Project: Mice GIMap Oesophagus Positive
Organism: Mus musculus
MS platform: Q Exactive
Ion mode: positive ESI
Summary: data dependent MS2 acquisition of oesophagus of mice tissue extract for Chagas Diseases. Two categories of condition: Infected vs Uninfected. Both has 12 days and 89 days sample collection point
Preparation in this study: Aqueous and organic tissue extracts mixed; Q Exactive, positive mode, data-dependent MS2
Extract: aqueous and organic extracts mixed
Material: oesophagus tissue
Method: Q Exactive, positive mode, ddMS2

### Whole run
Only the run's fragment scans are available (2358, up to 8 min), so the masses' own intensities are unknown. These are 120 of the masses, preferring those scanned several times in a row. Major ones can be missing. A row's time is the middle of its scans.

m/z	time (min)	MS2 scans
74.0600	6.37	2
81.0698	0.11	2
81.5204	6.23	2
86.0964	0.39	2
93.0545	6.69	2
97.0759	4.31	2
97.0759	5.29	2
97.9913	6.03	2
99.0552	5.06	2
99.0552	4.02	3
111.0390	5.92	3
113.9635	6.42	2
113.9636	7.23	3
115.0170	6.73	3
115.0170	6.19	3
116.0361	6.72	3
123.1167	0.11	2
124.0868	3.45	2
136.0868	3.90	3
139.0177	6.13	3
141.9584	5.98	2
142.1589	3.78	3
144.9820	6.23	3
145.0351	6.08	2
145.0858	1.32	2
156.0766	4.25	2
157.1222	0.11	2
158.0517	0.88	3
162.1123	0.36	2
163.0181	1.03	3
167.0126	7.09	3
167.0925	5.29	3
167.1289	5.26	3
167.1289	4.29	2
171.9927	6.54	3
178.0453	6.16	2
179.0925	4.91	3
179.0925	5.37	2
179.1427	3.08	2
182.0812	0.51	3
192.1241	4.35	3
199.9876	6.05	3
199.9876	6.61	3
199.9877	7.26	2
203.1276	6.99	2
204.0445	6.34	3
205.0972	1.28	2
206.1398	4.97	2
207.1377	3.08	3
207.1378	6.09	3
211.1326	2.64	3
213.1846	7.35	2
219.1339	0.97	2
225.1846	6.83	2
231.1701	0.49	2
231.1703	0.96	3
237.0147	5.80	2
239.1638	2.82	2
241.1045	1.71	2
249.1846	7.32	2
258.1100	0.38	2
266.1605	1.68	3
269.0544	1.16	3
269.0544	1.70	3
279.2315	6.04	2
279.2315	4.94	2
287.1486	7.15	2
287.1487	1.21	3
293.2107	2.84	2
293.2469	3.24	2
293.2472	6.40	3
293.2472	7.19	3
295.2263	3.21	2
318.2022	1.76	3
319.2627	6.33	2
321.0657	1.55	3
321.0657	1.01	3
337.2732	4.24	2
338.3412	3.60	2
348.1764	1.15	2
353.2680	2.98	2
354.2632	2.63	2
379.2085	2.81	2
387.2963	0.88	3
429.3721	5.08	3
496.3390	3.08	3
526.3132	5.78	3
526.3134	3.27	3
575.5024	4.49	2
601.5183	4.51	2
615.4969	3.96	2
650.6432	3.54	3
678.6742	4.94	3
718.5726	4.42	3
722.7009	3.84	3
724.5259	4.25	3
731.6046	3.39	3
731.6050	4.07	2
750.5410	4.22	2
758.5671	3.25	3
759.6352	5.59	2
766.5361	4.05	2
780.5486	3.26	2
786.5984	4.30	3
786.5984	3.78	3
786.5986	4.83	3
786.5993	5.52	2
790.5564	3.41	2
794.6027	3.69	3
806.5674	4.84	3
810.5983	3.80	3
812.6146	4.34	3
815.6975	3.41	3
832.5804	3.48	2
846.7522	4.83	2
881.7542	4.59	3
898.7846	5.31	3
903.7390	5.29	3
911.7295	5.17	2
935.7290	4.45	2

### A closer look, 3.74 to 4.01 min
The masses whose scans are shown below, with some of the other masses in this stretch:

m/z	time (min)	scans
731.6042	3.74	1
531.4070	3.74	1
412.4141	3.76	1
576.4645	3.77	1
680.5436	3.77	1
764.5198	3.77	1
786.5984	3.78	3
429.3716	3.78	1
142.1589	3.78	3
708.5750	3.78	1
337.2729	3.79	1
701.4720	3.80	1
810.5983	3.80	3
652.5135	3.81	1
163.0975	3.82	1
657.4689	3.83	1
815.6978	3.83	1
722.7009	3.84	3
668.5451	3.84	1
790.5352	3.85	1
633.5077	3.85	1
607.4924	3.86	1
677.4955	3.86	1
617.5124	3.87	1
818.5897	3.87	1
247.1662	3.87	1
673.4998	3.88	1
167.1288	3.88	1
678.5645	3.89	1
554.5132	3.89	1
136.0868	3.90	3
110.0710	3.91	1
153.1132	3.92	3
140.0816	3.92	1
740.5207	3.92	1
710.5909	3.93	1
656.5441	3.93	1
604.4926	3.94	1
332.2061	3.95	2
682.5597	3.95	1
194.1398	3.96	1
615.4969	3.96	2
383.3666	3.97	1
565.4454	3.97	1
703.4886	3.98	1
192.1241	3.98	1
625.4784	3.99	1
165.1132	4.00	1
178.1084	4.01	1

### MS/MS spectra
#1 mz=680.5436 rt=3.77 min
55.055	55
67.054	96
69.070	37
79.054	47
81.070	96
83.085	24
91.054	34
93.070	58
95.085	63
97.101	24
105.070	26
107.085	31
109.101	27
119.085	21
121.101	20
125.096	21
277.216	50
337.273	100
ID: Best ion formula, uncertain: C40H74NO7+.
Peak assignments:
- 55.055 C4H7+
- 67.054 C5H7+
- 69.070 C5H9+
- 79.054 C6H7+
- 81.070 C6H9+
- 83.085 C6H11+
- 91.054 C7H7+
- 93.070 C7H9+
- 95.085 C7H11+
- 97.101 C7H13+
- 105.070 C8H9+
- 107.085 C8H11+
- 109.101 C8H13+
- 119.085 C9H11+
- 125.096 C8H13O+
- 277.216 C18H29O2+
- 337.273 C21H37O3+

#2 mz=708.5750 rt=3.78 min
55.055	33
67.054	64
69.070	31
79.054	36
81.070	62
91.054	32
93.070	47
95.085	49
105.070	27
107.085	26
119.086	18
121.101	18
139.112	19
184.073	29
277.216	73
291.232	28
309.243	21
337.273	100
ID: Tentative formulas, best first: C42H78NO7+ 0.63. Top candidate: [M+H]+ of C42H77NO7. Under C42H78NO7+: peaks explained: 337.273 C21H37O3+, 309.243 C19H33O3+, 291.232 C19H31O2+, 277.216 C18H29O2+, 139.112 C9H15O+, 119.086 C9H11+, 107.085 C8H11+, 105.070 C8H9+, 95.085 C7H11+, 93.070 C7H9+, 91.054 C7H7+, 81.070 C6H9+, 79.054 C6H7+, 69.070 C5H9+, 67.054 C5H7+, 55.055 C4H7+. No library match.

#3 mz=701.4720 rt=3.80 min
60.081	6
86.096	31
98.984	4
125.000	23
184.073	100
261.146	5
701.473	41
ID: Low-mass fragments fit 86.096 C5H12N+, 60.081 C3H10N+. No formula scored well. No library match.

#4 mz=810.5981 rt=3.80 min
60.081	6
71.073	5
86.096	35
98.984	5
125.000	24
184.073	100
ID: Lipid: PC 38:4 (C46H84NO8P, [M+H]+).
Peak assignments:
- 60.081 C3H10N+
- 86.096 C5H12N+
- 98.984 H4O4P+
- 125.000 C2H6O4P+
- 184.073 C5H15NO4P+

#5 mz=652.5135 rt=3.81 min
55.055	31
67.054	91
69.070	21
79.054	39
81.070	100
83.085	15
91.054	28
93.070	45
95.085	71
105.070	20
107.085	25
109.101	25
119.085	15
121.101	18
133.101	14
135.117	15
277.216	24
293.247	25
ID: C38H70NO7+; most likely C38H66O7 as [M+NH4]+. No structure assigned.
Peak assignments:
- 55.055 C4H7+
- 67.054 C5H7+
- 69.070 C5H9+
- 79.054 C6H7+
- 81.070 C6H9+
- 83.085 C6H11+
- 91.054 C7H7+
- 93.070 C7H9+
- 95.085 C7H11+
- 105.070 C8H9+
- 107.085 C8H11+
- 109.101 C8H13+
- 119.085 C9H11+
- 133.101 C10H13+
- 135.117 C10H15+
- 277.216 C18H29O2+
- 293.247 C19H33O2+

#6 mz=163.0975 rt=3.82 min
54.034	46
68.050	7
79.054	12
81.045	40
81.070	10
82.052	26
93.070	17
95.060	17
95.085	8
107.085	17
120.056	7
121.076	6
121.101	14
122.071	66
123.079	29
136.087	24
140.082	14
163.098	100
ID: Ion formula C8H11N4+; adduct and structure open.
Peak assignments:
- 54.034 C3H4N+
- 68.050 C4H6N+ loss of C4H5N3
- 79.054 C6H7+ loss of C2H4N4
- 81.045 C4H5N2+ loss of C4H6N2
- 81.070 C6H9+ loss of C2H2N4
- 95.060 C5H7N2+ loss of C3H4N2
- 120.056 C6H6N3+ loss of C2H5N
- 121.076 C7H9N2+ loss of CH2N2
- 122.071 C6H8N3+ loss of C2H3N
- 123.079 C6H9N3+•
- 136.087 C7H10N3+ loss of HCN
- 163.098 precursor

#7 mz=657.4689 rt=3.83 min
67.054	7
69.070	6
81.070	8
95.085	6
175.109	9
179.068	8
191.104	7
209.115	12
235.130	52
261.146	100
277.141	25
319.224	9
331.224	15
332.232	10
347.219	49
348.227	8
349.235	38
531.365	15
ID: Appears at about the same time as scan 5, and the two masses fit one molecule, C38H66O7, as [M+NH4]+ there and [M+Na]+ here. So this ion is probably C38H66NaO7+.
Peak assignments:
- 67.054 C5H7+
- 69.070 C5H9+
- 81.070 C6H9+
- 95.085 C7H11+
- 175.109 C10H16NaO+
- 179.068 C8H12NaO3+
- 191.104 C10H16NaO2+
- 209.115 C10H18NaO3+
- 235.130 C12H20NaO3+
- 261.146 C14H22NaO3+
- 277.141 C14H22NaO4+
- 319.224 C18H32NaO3+
- 331.224 C19H32NaO3+
- 347.219 C19H32NaO4+
- 349.235 C19H34NaO4+
- 531.365 C30H52NaO6+

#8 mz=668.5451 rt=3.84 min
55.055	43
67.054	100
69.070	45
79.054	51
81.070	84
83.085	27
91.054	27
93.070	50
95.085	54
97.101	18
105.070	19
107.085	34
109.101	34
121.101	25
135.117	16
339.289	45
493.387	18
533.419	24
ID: Best ion formula, uncertain: C39H74NO7+.
Peak assignments:
- 55.055 C4H7+
- 67.054 C5H7+
- 69.070 C5H9+
- 79.054 C6H7+
- 81.070 C6H9+
- 83.085 C6H11+
- 91.054 C7H7+
- 93.070 C7H9+
- 95.085 C7H11+
- 97.101 C7H13+
- 105.070 C8H9+
- 107.085 C8H11+
- 109.101 C8H13+
- 135.117 C10H15+
- 339.289 C21H39O3+
- 493.387 C30H53O5+

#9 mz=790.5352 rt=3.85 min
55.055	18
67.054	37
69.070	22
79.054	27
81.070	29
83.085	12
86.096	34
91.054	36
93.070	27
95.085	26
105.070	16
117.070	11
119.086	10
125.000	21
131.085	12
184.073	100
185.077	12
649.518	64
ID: Ion formula C45H77NO8P+; adduct and structure open. Likely class: Glycerophospholipids.
Peak assignments:
- 55.055 C4H7+
- 67.054 C5H7+
- 69.070 C5H9+
- 79.054 C6H7+
- 81.070 C6H9+
- 83.085 C6H11+
- 86.096 C5H12N+
- 91.054 C7H7+
- 93.070 C7H9+
- 95.085 C7H11+
- 105.070 C8H9+
- 117.070 C9H9+
- 119.086 C9H11+
- 125.000 C2H6O4P+
- 131.085 C10H11+
- 184.073 C5H15NO4P+
- 649.518 C43H69O4+

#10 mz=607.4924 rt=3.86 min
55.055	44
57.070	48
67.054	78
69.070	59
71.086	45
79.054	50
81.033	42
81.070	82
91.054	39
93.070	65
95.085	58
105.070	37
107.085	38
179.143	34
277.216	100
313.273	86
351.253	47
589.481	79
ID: Best ion formula, uncertain: C37H67O6+.
Peak assignments:
- 55.055 C4H7+
- 57.070 C4H9+
- 67.054 C5H7+
- 69.070 C5H9+
- 71.086 C5H11+
- 79.054 C6H7+
- 81.033 C5H5O+
- 81.070 C6H9+
- 91.054 C7H7+
- 93.070 C7H9+
- 95.085 C7H11+
- 105.070 C8H9+
- 107.085 C8H11+
- 179.143 C12H19O+
- 277.216 C18H29O2+
- 313.273 C19H37O3+
- 351.253 C21H35O4+
- 589.481 C37H65O5+ loss of H2O

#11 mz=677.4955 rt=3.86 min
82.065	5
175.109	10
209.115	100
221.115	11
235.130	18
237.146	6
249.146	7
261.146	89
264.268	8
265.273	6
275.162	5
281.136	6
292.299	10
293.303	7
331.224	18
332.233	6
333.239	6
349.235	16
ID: Best ion formula, uncertain: C38H70NaO8+.
Peak assignments:
- 175.109 C10H16NaO+
- 209.115 C10H18NaO3+
- 221.115 C11H18NaO3+
- 235.130 C12H20NaO3+
- 237.146 C12H22NaO3+
- 249.146 C13H22NaO3+
- 261.146 C14H22NaO3+
- 275.162 C15H24NaO3+
- 281.136 C13H22NaO5+
- 331.224 C19H32NaO3+
- 333.239 C19H34NaO3+
- 349.235 C19H34NaO4+

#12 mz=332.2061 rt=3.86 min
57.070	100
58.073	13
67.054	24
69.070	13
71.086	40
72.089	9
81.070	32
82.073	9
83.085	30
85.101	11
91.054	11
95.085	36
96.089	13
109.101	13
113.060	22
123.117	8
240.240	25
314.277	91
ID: Low-mass fragments fit 123.117 C9H15+, 113.060 C6H9O2+, 109.101 C8H13+, 95.085 C7H11+, 91.054 C7H7+, 85.101 C6H13+, 83.085 C6H11+, 81.070 C6H9+, 71.086 C5H11+, 69.070 C5H9+, 67.054 C5H7+, 57.070 C4H9+. No formula scored well. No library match.

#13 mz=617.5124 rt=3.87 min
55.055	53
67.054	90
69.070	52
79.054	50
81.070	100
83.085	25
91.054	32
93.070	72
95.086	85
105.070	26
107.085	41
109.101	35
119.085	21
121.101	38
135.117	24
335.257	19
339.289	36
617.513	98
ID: Best ion formula, uncertain: C39H69O5+.
Peak assignments:
- 55.055 C4H7+
- 67.054 C5H7+
- 69.070 C5H9+
- 79.054 C6H7+
- 81.070 C6H9+
- 83.085 C6H11+
- 91.054 C7H7+
- 93.070 C7H9+
- 95.086 C7H11+
- 105.070 C8H9+
- 107.085 C8H11+
- 109.101 C8H13+
- 119.085 C9H11+
- 135.117 C10H15+
- 335.257 C21H35O3+
- 339.289 C21H39O3+
- 617.513 precursor

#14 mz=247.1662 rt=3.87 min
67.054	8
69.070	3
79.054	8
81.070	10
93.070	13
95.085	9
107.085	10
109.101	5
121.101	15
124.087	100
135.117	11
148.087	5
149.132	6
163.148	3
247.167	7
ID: Ion formula C12H19N6+; adduct and structure open.
Peak assignments:
- 67.054 C5H7+
- 79.054 C6H7+
- 81.070 C6H9+
- 93.070 C7H9+
- 95.085 C7H11+
- 107.085 C8H11+
- 109.101 C8H13+
- 124.087 C6H10N3+
- 148.087 C8H10N3+ loss of C4H9N3
- 247.167 precursor

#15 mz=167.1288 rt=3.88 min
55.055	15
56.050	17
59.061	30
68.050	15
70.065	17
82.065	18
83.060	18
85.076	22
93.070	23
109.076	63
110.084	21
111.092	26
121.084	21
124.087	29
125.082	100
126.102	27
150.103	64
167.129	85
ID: Ion formula C8H15N4+; adduct and structure open.
Peak assignments:
- 55.055 C4H7+
- 56.050 C3H6N+
- 59.061 C2H7N2+
- 68.050 C4H6N+ loss of C4H9N3
- 70.065 C4H8N+ loss of C4H7N3
- 82.065 C5H8N+ loss of C3H7N3
- 83.060 C4H7N2+ loss of C4H8N2
- 85.076 C4H9N2+ loss of C4H6N2
- 109.076 C6H9N2+ loss of C2H6N2
- 111.092 C6H11N2+ loss of C2H4N2
- 124.087 C6H10N3+ loss of C2H5N
- 125.082 C5H9N4+ loss of C3H6
- 126.102 C6H12N3+ loss of C2H3N
- 150.103 C8H12N3+ loss of NH3
- 167.129 precursor

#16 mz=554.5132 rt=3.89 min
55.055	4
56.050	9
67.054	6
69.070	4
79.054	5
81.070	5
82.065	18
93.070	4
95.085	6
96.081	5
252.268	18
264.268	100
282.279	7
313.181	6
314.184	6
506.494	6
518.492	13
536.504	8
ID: C34H68NO4+; most likely C34H67NO4 as [M+H]+. No structure assigned. Likely class: Sphingolipids.
Peak assignments:
- 56.050 C3H6N+
- 67.054 C5H7+
- 79.054 C6H7+
- 81.070 C6H9+
- 82.065 C5H8N+
- 93.070 C7H9+
- 95.085 C7H11+
- 96.081 C6H10N+
- 252.268 C17H34N+
- 264.268 C18H34N+
- 282.279 C18H36NO+
- 506.494 C33H64NO2+ loss of CH4O2
- 518.492 C34H64NO2+ loss of 2 H2O
- 536.504 C34H66NO3+ loss of H2O

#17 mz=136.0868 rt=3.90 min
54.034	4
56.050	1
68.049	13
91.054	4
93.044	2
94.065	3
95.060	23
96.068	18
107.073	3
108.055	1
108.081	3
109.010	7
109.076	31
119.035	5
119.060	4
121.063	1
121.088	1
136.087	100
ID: Ion formula C7H10N3+; adduct and structure open.
Peak assignments:
- 54.034 C3H4N+ loss of C4H6N2
- 68.049 C4H6N+ loss of C3H4N2
- 93.044 C5H5N2+ loss of C2H5N
- 94.065 C6H8N+ loss of CH2N2
- 95.060 C5H7N2+ loss of C2H3N
- 109.076 C6H9N2+ loss of HCN
- 119.060 C7H7N2+ loss of NH3
- 136.087 precursor

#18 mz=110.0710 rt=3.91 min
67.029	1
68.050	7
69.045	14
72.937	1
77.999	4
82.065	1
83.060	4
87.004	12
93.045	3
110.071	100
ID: Ion formula C5H8N3+; adduct and structure open.
Peak assignments:
- 68.050 C4H6N+ loss of CH2N2
- 69.045 C3H5N2+ loss of C2H3N
- 83.060 C4H7N2+ loss of HCN
- 93.045 C5H5N2+ loss of NH3
- 110.071 precursor

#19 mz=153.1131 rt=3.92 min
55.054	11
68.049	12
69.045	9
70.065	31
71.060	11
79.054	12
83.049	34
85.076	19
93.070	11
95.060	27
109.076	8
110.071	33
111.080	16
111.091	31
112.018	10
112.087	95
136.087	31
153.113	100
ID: Ion formula C7H13N4+; adduct and structure open.
Peak assignments:
- 55.054 C4H7+ loss of C3H6N4
- 68.049 C4H6N+ loss of C3H7N3
- 69.045 C3H5N2+ loss of C4H8N2
- 70.065 C4H8N+ loss of C3H5N3
- 71.060 C3H7N2+ loss of C4H6N2
- 85.076 C4H9N2+ loss of C3H4N2
- 95.060 C5H7N2+ loss of C2H6N2
- 109.076 C6H9N2+ loss of CH4N2
- 110.071 C5H8N3+ loss of C2H5N
- 111.091 C6H11N2+ loss of CH2N2
- 112.087 C5H10N3+ loss of C2H3N
- 136.087 C7H10N3+ loss of NH3
- 153.113 precursor

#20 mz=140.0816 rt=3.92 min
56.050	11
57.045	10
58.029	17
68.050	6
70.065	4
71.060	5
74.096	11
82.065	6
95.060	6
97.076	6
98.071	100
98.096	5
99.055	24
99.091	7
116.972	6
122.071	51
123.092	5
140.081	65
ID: C6H10N3O+; most likely C6H9N3O as [M+H]+. No structure assigned.
Peak assignments:
- 56.050 C3H6N+ loss of C3H4N2O
- 57.045 C2H5N2+ loss of C4H5NO
- 58.029 C2H4NO+ loss of C4H6N2
- 68.050 C4H6N+ loss of C2H4N2O
- 70.065 C4H8N+ loss of C2H2N2O
- 71.060 C3H7N2+ loss of C3H3NO
- 82.065 C5H8N+ loss of CH2N2O
- 95.060 C5H7N2+ loss of CH3NO
- 97.076 C5H9N2+ loss of HNCO
- 98.071 C4H8N3+ loss of C2H2O
- 99.055 C4H7N2O+ loss of C2H3N
- 122.071 C6H8N3+ loss of H2O
- 140.081 precursor

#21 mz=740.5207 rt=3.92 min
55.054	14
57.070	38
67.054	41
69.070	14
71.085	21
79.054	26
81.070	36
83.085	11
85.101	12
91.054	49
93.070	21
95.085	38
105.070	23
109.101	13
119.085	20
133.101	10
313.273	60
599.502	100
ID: [M+H]+ of PE 36:4, C41H74NO8P (rule-based lipid annotation).
Peak assignments:
- 55.054 C4H7+
- 57.070 C4H9+
- 67.054 C5H7+
- 69.070 C5H9+
- 71.085 C5H11+
- 79.054 C6H7+
- 81.070 C6H9+
- 83.085 C6H11+
- 85.101 C6H13+
- 91.054 C7H7+
- 93.070 C7H9+
- 95.085 C7H11+
- 105.070 C8H9+
- 109.101 C8H13+
- 119.085 C9H11+
- 133.101 C10H13+
- 313.273 C19H37O3+
- 599.502 C39H67O4+

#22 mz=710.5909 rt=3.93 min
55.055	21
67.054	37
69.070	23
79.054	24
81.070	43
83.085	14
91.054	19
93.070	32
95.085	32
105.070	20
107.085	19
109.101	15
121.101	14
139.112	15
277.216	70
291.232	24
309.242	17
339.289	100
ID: Tentative formulas, best first: C42H80NO7+ 0.82. Top candidate: [M+H]+ of C42H79NO7. Under C42H80NO7+: peaks explained: 339.289 C21H39O3+, 309.242 C19H33O3+, 291.232 C19H31O2+, 277.216 C18H29O2+, 139.112 C9H15O+, 109.101 C8H13+, 107.085 C8H11+, 105.070 C8H9+, 95.085 C7H11+, 93.070 C7H9+, 91.054 C7H7+, 83.085 C6H11+, 81.070 C6H9+, 79.054 C6H7+, 69.070 C5H9+, 67.054 C5H7+, 55.055 C4H7+. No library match.

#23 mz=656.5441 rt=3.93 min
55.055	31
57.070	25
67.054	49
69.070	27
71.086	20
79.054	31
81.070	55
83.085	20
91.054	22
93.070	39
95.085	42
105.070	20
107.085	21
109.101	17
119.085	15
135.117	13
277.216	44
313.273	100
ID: Tentative formulas, best first: C38H74NO7+ 0.83. Under C38H74NO7+: assigned product ions: 313.273 C19H37O3+, 277.216 C18H29O2+, 135.117 C10H15+, 119.085 C9H11+, 109.101 C8H13+, 107.085 C8H11+, 105.070 C8H9+, 95.085 C7H11+, 93.070 C7H9+, 91.054 C7H7+, 83.085 C6H11+, 81.070 C6H9+, 79.054 C6H7+, 71.086 C5H11+, 69.070 C5H9+, 67.054 C5H7+, 57.070 C4H9+, 55.055 C4H7+. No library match.

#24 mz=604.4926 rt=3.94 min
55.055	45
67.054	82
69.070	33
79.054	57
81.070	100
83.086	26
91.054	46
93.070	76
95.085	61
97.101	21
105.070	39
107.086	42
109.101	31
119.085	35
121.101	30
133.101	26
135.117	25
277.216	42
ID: C37H66NO5+; most likely C37H62O5 as [M+NH4]+. No structure assigned. Likely class: Glycerolipids.
Peak assignments:
- 55.055 C4H7+
- 67.054 C5H7+
- 69.070 C5H9+
- 79.054 C6H7+
- 81.070 C6H9+
- 83.086 C6H11+
- 91.054 C7H7+
- 93.070 C7H9+
- 95.085 C7H11+
- 97.101 C7H13+
- 105.070 C8H9+
- 107.086 C8H11+
- 109.101 C8H13+
- 119.085 C9H11+
- 133.101 C10H13+
- 135.117 C10H15+
- 277.216 C18H29O2+

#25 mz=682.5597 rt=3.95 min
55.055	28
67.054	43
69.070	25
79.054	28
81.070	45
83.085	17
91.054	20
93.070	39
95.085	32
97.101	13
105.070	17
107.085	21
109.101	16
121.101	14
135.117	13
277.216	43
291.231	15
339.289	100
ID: Best ion formula, uncertain: C40H76NO7+. This ion alone may not settle the call.
Peak assignments:
- 55.055 C4H7+
- 67.054 C5H7+
- 69.070 C5H9+
- 79.054 C6H7+
- 81.070 C6H9+
- 83.085 C6H11+
- 91.054 C7H7+
- 93.070 C7H9+
- 95.085 C7H11+
- 97.101 C7H13+
- 105.070 C8H9+
- 107.085 C8H11+
- 109.101 C8H13+
- 135.117 C10H15+
- 277.216 C18H29O2+
- 291.231 C19H31O2+
- 339.289 C21H39O3+

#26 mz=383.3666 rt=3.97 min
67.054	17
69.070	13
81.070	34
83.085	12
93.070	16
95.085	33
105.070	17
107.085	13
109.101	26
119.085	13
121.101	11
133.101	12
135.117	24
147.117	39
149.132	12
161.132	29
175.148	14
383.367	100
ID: Ion formula C28H47+; adduct and structure open.
Peak assignments:
- 67.054 C5H7+
- 69.070 C5H9+
- 81.070 C6H9+
- 83.085 C6H11+
- 93.070 C7H9+
- 95.085 C7H11+
- 105.070 C8H9+
- 107.085 C8H11+
- 109.101 C8H13+
- 119.085 C9H11+
- 133.101 C10H13+
- 135.117 C10H15+
- 147.117 C11H15+
- 149.132 C11H17+
- 161.132 C12H17+
- 175.148 C13H19+
- 383.367 precursor

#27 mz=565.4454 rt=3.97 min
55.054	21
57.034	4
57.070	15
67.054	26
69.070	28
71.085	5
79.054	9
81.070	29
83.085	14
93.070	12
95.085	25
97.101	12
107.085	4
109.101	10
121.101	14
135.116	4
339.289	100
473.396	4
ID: Best ion formula, uncertain: C34H61O6+.
Peak assignments:
- 55.054 C4H7+
- 57.070 C4H9+
- 67.054 C5H7+
- 69.070 C5H9+
- 71.085 C5H11+
- 79.054 C6H7+
- 81.070 C6H9+
- 83.085 C6H11+
- 93.070 C7H9+
- 95.085 C7H11+
- 97.101 C7H13+
- 109.101 C8H13+
- 135.116 C10H15+
- 339.289 C21H39O3+

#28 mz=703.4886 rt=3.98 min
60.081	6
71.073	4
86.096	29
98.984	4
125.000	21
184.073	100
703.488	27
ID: Low-mass fragments fit 86.096 C5H12N+, 60.081 C3H10N+. No formula scored well. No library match.

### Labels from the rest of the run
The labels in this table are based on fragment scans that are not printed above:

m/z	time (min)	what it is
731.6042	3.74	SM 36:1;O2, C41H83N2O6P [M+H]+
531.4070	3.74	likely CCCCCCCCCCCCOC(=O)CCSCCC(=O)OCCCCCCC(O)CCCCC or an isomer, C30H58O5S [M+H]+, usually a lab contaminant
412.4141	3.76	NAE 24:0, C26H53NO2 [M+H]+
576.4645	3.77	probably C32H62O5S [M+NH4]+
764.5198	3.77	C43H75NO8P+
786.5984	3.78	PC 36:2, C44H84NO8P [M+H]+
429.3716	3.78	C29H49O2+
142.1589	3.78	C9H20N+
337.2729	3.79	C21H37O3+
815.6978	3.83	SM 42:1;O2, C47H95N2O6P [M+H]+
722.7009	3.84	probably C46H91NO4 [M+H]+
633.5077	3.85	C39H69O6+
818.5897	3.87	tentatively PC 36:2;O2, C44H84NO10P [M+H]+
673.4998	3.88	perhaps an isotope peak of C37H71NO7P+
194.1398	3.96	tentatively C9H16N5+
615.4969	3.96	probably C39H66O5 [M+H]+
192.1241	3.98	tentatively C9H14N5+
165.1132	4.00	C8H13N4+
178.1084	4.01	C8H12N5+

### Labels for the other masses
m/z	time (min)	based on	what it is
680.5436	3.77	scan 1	tentatively C40H74NO7+
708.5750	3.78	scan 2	no label
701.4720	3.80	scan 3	no label
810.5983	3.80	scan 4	PC 38:4, C46H84NO8P [M+H]+
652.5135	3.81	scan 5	probably C38H66O7 [M+NH4]+
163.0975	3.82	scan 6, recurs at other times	C8H11N4+ (perhaps background, or a peak's tail)
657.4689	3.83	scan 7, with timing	probably [M+Na]+ of the molecule that gives 652.5135 (C38H66O7)
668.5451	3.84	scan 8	tentatively C39H74NO7+
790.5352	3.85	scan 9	C45H77NO8P+
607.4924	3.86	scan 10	tentatively C37H67O6+
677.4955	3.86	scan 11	tentatively C38H70NaO8+
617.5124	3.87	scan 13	tentatively C39H69O5+
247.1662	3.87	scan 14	C12H19N6+
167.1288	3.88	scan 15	C8H15N4+
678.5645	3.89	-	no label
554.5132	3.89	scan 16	probably C34H67NO4 [M+H]+
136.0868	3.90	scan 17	C7H10N3+
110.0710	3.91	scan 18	C5H8N3+
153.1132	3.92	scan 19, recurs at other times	C7H13N4+ (perhaps background, or a peak's tail)
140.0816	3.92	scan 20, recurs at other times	probably C6H9N3O [M+H]+ (perhaps background, or a peak's tail)
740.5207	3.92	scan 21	PE 36:4, C41H74NO8P [M+H]+
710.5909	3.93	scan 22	no label
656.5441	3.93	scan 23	no label
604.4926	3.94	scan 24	probably C37H62O5 [M+NH4]+
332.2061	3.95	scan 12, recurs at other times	no label (perhaps background, or a peak's tail)
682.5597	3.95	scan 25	tentatively C40H76NO7+
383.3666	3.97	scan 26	C28H47+
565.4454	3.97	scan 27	tentatively C34H61O6+
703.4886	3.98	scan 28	no label
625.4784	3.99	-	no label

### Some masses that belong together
- At 3.81 min, 2 masses probably come from one molecule, C38H66O7: 652.5135 [M+NH4]+ and 657.4689 [M+Na]+.